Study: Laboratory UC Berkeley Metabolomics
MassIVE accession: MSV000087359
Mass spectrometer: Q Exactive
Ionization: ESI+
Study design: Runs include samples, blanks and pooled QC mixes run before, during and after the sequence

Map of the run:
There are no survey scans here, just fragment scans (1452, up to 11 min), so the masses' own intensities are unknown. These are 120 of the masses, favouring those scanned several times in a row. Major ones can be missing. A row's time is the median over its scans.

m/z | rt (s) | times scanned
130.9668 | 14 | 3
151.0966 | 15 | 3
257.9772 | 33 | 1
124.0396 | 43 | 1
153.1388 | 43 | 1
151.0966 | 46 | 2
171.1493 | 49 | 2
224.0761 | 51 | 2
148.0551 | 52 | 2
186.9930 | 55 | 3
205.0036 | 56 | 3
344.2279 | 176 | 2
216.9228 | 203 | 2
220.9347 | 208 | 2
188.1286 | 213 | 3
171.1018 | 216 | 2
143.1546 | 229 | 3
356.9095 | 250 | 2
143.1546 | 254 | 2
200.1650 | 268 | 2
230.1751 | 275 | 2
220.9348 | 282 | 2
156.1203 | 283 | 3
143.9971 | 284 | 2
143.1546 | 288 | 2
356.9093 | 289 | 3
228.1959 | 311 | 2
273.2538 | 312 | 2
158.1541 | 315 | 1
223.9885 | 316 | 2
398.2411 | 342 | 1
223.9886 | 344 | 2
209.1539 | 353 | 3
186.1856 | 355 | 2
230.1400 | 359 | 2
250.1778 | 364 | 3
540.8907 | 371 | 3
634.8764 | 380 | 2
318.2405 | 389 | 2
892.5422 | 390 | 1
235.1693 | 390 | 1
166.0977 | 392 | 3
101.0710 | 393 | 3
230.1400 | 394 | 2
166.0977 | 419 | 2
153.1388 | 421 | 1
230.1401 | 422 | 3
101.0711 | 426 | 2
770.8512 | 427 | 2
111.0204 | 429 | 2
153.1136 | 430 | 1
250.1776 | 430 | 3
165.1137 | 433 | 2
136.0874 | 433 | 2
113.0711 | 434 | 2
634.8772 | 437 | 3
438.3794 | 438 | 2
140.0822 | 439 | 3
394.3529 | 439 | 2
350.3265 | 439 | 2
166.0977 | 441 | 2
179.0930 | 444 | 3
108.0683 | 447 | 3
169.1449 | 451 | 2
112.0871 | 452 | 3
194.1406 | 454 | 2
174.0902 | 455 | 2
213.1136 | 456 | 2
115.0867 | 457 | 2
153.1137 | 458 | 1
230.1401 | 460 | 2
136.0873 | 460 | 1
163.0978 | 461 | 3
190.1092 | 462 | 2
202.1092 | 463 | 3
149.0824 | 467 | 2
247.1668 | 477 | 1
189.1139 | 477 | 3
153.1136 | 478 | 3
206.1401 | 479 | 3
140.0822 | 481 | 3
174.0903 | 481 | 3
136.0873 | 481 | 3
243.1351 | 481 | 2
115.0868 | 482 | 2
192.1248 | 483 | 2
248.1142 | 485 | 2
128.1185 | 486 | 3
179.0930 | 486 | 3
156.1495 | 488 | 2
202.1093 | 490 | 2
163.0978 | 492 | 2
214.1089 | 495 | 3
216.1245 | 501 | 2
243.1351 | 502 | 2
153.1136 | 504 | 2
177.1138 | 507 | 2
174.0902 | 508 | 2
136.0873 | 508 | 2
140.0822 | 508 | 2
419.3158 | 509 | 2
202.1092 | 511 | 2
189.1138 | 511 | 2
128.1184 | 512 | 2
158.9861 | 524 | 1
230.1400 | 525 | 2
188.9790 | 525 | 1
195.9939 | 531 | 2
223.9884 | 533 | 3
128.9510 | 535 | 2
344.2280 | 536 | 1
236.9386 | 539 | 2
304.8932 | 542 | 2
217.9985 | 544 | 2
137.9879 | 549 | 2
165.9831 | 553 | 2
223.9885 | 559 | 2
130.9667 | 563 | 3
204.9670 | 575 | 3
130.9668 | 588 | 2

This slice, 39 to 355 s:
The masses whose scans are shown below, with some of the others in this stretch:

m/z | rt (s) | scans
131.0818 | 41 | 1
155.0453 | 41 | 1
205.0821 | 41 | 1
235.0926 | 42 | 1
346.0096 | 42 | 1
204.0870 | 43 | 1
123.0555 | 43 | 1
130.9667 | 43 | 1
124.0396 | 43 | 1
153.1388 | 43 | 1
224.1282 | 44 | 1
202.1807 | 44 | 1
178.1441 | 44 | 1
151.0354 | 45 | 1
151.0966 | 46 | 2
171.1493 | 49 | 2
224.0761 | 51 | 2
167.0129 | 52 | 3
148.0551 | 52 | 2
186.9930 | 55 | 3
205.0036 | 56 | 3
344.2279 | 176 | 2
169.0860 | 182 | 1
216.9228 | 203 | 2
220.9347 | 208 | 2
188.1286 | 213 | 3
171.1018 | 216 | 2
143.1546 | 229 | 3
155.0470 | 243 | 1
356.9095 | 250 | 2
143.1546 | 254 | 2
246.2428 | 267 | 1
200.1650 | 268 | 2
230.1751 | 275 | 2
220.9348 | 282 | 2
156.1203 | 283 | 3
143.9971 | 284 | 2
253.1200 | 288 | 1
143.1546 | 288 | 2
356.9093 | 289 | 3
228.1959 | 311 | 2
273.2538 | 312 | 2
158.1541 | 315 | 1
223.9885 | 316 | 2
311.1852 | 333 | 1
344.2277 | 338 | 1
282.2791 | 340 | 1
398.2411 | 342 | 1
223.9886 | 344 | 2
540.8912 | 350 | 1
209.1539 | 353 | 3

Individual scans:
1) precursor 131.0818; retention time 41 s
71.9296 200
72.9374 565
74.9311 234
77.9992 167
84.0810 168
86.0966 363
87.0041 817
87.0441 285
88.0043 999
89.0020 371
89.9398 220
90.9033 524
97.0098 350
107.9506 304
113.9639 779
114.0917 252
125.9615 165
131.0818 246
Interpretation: Tentative composition C5H11N2O2+. May be an in-source fragment. Some main peaks are unassigned, so the spectrum may be mixed.

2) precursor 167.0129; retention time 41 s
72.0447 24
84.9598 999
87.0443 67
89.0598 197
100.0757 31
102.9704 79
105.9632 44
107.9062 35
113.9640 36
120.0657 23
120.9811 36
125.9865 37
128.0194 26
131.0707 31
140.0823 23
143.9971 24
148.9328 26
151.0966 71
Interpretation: Likely inorganic or metal-containing ion. Confidence 0.80.

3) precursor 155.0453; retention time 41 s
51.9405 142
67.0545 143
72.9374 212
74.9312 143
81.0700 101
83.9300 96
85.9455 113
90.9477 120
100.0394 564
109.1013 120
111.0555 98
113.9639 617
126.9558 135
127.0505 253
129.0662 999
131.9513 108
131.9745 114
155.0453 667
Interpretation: Tentative composition C6H7N2O3+. Some main peaks are unassigned, so the spectrum may be mixed.

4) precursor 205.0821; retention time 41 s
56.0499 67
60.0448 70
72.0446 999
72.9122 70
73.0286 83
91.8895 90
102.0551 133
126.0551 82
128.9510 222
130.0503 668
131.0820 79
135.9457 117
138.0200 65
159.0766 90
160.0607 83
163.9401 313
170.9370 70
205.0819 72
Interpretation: C7H13N2O5+; most likely C7H12N2O5 as [M+H]+. No structure assigned. Confidence 0.81.
Ranked candidates for C7H12N2O5 [M+H]+: 2-[[(2S)-2-acetamido-3-hydroxypropanoyl]amino]acetic acid, CC(=O)NC(CO)C(=O)NCC(=O)O, p=14%; Glutamylglycine, NC(CCC(=O)NCC(=O)O)C(=O)O, p=6%; O=CN(CCO)CC(=O)NCC(=O)O (in silico), p=3%; not listed, p=77%
Fragment ions: 56.0499 C3H6N+; 60.0448 C2H6NO+; 72.0446 C3H6NO+; 73.0286 C3H5O2+; 102.0551 C4H8NO2+; 126.0551 C6H8NO2+; 130.0503 C5H8NO3+; 131.0820 C5H11N2O2+; 159.0766 C6H11N2O3+; 160.0607 C6H10NO4+; 205.0819 precursor

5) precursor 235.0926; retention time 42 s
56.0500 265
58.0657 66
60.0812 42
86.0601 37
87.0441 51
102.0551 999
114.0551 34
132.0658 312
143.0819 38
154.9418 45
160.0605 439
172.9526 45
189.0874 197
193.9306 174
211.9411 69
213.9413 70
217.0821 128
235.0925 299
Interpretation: [M+H]+ of C8H14N2O6; best candidate, uncertain: Ethylenediaminetriacetic acid, O=C(O)CNCCN(CC(=O)O)CC(=O)O. Confidence 0.69.
Ranked candidates for C8H14N2O6 [M+H]+: Ethylenediaminetriacetic acid, O=C(O)CNCCN(CC(=O)O)CC(=O)O, p=69%; not listed, p=31%
Fragment ions: 56.0500 C3H6N+; 58.0657 C3H8N+; 60.0812 C3H10N+; 87.0441 C4H7O2+; 102.0551 C4H8NO2+; 132.0658 C5H10NO3+; 160.0605 C6H10NO4+; 189.0874 C7H13N2O4+; 217.0821 C8H13N2O5+; 235.0925 precursor

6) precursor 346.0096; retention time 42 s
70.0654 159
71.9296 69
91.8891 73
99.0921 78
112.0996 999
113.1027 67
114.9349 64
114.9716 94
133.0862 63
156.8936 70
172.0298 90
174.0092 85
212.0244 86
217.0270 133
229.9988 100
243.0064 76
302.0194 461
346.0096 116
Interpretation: Losses from the precursor: CO2 to 302.0194. Fragments with one fitting formula: 133.0862 C6H13O3+, 99.0921 C5H11N2+, 70.0654 C4H8N+. Formula: undetermined. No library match.

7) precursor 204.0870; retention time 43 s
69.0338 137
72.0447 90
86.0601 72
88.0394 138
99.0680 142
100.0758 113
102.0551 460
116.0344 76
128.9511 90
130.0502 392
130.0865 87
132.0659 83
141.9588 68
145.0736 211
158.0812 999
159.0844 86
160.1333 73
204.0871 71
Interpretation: Tentative composition C8H14NO5+. Confidence 0.83.
Fragment ions: 69.0338 C4H5O+; 72.0447 C3H6NO+; 86.0601 C4H8NO+; 88.0394 C3H6NO2+; 100.0758 C5H10NO+; 102.0551 C4H8NO2+; 116.0344 C4H6NO3+; 130.0502 C5H8NO3+; 130.0865 C6H12NO2+; 132.0659 C5H10NO3+; 158.0812 C7H12NO3+; 204.0871 precursor

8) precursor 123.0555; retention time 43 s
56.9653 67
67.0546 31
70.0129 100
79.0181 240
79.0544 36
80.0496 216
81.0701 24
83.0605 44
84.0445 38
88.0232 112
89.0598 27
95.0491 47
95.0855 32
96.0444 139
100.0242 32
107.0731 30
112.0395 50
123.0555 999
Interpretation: [M+H]+ of C6H6N2O; best candidate, uncertain: Nicotinamide, NC(=O)c1cccnc1. Confidence 0.58.
Ranked candidates for C6H6N2O [M+H]+: Nicotinamide, NC(=O)c1cccnc1, p=58%; not listed, p=42%
Fragment ions: 67.0546 C5H7+; 79.0181 C5H3O+; 80.0496 C5H6N+; 84.0445 C4H6NO+; 96.0444 C5H6NO+; 123.0555 precursor

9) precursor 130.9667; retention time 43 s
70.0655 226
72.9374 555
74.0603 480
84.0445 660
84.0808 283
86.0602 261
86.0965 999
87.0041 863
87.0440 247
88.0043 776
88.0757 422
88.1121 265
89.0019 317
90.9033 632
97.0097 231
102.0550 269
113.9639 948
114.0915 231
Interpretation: Probably not a sample metabolite as such: iron adduct ion, FeC2H5NO2+. This scan alone may not settle the call. Confidence 0.95.

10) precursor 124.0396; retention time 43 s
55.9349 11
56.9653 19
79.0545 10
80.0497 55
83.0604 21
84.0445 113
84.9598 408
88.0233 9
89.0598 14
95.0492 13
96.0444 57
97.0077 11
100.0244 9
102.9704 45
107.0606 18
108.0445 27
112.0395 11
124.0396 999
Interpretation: Composition C6H6NO2+; not identified further. This scan alone may not settle the call.

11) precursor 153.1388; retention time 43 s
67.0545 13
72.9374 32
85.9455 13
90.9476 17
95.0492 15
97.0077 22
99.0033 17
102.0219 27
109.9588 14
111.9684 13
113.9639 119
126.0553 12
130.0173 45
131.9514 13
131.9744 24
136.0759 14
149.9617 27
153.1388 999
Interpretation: Tentative composition C9H17N2+. Another ion of the same compound would help confirm this.

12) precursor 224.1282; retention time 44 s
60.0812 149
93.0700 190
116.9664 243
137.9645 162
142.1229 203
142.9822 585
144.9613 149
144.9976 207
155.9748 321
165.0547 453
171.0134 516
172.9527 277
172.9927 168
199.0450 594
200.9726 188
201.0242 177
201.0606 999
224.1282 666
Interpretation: Tentative composition C12H18NO3+. This scan alone may not settle the call. Some main peaks are unassigned, so the spectrum may be mixed.

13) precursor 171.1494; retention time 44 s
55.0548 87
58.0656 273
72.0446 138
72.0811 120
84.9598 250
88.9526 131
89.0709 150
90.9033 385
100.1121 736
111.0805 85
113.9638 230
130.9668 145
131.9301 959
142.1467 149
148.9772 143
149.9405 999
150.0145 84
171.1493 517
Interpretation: C9H19N2O+; most likely C9H18N2O as [M+H]+. No structure assigned. Some main peaks are unassigned, so the spectrum may be mixed.

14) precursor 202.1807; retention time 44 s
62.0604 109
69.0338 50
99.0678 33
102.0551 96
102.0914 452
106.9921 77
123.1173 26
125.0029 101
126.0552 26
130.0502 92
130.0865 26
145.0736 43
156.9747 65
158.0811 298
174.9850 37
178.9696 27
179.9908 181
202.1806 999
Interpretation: Tentatively 4-Hydroxy-1-(2-hydroxyethyl)-2,2,6,6-tetramethylpiperidine, CC1(C)CC(O)CC(C)(C)N1CCO or a related isomer (C11H23NO2, [M+H]+).

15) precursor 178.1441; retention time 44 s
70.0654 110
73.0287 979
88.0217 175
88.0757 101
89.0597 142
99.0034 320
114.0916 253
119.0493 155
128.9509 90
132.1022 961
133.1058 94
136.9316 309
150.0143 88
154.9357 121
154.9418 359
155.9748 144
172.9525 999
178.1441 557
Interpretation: Tentative composition C8H20NO3+.

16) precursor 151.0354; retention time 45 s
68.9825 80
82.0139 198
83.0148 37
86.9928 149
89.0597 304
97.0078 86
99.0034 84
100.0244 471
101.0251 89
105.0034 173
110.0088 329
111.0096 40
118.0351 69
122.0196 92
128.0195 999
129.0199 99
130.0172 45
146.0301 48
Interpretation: Probably not a sample metabolite as such: magnesium adduct ion, MgC5H7N2O2+. Confidence 0.79.

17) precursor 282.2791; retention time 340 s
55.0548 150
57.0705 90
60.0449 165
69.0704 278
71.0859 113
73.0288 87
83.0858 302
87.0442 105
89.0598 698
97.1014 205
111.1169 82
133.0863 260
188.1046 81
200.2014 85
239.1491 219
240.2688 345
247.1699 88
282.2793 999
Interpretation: Composition C18H36NO+; not identified further. Confidence 1.00.
Ranked candidates: N-[(2S,3R)-3-hydroxyhexadecan-2-yl]acetamide, CCCCCCCCCCCCCC(O)C(C)NC(C)=O as [M+H-H2O]+, p=32%; N-[(E)-hexadec-2-enyl]acetamide, CCCCCCCCCCCCCC=CCNC(C)=O as [M+H]+, p=4%; not listed, p=64%
Fragment ions: 55.0548 C4H7+; 57.0705 C4H9+; 60.0449 C2H6NO+; 69.0704 C5H9+; 71.0859 C5H11+; 83.0858 C6H11+; 97.1014 C7H13+; 111.1169 C8H15+; 200.2014 C12H26NO+; 240.2688 C16H34N+; 282.2793 precursor

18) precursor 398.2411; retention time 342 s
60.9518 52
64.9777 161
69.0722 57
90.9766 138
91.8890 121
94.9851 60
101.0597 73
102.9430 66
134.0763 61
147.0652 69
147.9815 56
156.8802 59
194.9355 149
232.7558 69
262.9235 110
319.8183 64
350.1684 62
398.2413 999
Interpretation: Composition C21H33N3NaO3+; not identified further. Another ion of the same compound would help confirm this.

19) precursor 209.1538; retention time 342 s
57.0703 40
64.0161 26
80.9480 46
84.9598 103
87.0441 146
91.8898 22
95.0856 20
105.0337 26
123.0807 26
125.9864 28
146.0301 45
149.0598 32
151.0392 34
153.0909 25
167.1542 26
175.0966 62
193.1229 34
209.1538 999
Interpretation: Composition C13H21O2+; not identified further. This scan alone may not settle the call.

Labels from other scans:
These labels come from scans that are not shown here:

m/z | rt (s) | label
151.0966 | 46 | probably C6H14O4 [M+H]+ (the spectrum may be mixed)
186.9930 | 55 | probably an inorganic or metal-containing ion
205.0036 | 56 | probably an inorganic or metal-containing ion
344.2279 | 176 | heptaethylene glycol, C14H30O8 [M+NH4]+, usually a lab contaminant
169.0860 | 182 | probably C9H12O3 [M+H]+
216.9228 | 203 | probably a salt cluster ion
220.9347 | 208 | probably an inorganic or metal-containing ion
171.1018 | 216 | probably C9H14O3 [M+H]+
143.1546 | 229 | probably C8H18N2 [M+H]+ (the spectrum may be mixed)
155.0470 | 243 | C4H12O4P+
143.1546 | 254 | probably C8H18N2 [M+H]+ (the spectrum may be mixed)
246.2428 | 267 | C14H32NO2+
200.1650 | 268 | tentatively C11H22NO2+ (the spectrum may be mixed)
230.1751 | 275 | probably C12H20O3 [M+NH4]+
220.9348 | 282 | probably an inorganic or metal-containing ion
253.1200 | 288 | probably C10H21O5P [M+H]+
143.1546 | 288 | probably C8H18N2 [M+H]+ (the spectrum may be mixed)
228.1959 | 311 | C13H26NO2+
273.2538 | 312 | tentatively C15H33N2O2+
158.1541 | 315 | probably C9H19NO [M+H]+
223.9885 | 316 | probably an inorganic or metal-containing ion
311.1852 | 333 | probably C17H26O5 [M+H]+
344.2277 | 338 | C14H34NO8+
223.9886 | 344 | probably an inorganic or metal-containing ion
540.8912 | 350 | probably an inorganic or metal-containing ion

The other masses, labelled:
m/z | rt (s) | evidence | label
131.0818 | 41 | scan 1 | tentatively C5H11N2O2+ (the spectrum may be mixed)
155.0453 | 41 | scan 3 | tentatively C6H7N2O3+ (the spectrum may be mixed)
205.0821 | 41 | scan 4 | probably C7H12N2O5 [M+H]+
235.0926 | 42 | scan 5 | tentatively Ethylenediaminetriacetic acid, C8H14N2O6 [M+H]+
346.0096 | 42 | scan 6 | unassigned
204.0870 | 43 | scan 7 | tentatively C8H14NO5+
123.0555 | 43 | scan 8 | tentatively Nicotinamide, C6H6N2O [M+H]+
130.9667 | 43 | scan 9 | probably an iron adduct ion
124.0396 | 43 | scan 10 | probably C6H6NO2+
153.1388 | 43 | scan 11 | tentatively C9H17N2+
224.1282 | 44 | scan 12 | tentatively C12H18NO3+ (the spectrum may be mixed)
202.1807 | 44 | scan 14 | tentatively 4-Hydroxy-1-(2-hydroxyethyl)-2,2,6,6-tetramethylpiperidine or an isomer, C11H23NO2 [M+H]+, usually a lab contaminant
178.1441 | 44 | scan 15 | tentatively C8H20NO3+
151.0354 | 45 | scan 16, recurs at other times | probably a magnesium adduct ion (perhaps background, or a peak's tail)
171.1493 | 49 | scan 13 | probably C9H18N2O [M+H]+ (the spectrum may be mixed)
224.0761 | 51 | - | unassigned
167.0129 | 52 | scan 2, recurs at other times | probably an inorganic or metal-containing ion (perhaps background, or a peak's tail)
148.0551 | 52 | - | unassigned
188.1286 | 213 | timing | probably [M+NH4]+ of the molecule that gives 171.1018 (C9H14O3)
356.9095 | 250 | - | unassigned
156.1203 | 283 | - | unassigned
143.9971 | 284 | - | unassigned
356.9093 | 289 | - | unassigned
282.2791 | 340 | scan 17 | C18H36NO+
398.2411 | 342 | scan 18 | probably C21H33N3NaO3+
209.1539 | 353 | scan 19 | probably C13H21O2+

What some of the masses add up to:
- At 216 s, 2 masses probably come from one molecule, C9H14O3: 171.1018 [M+H]+ and 188.1286 [M+NH4]+.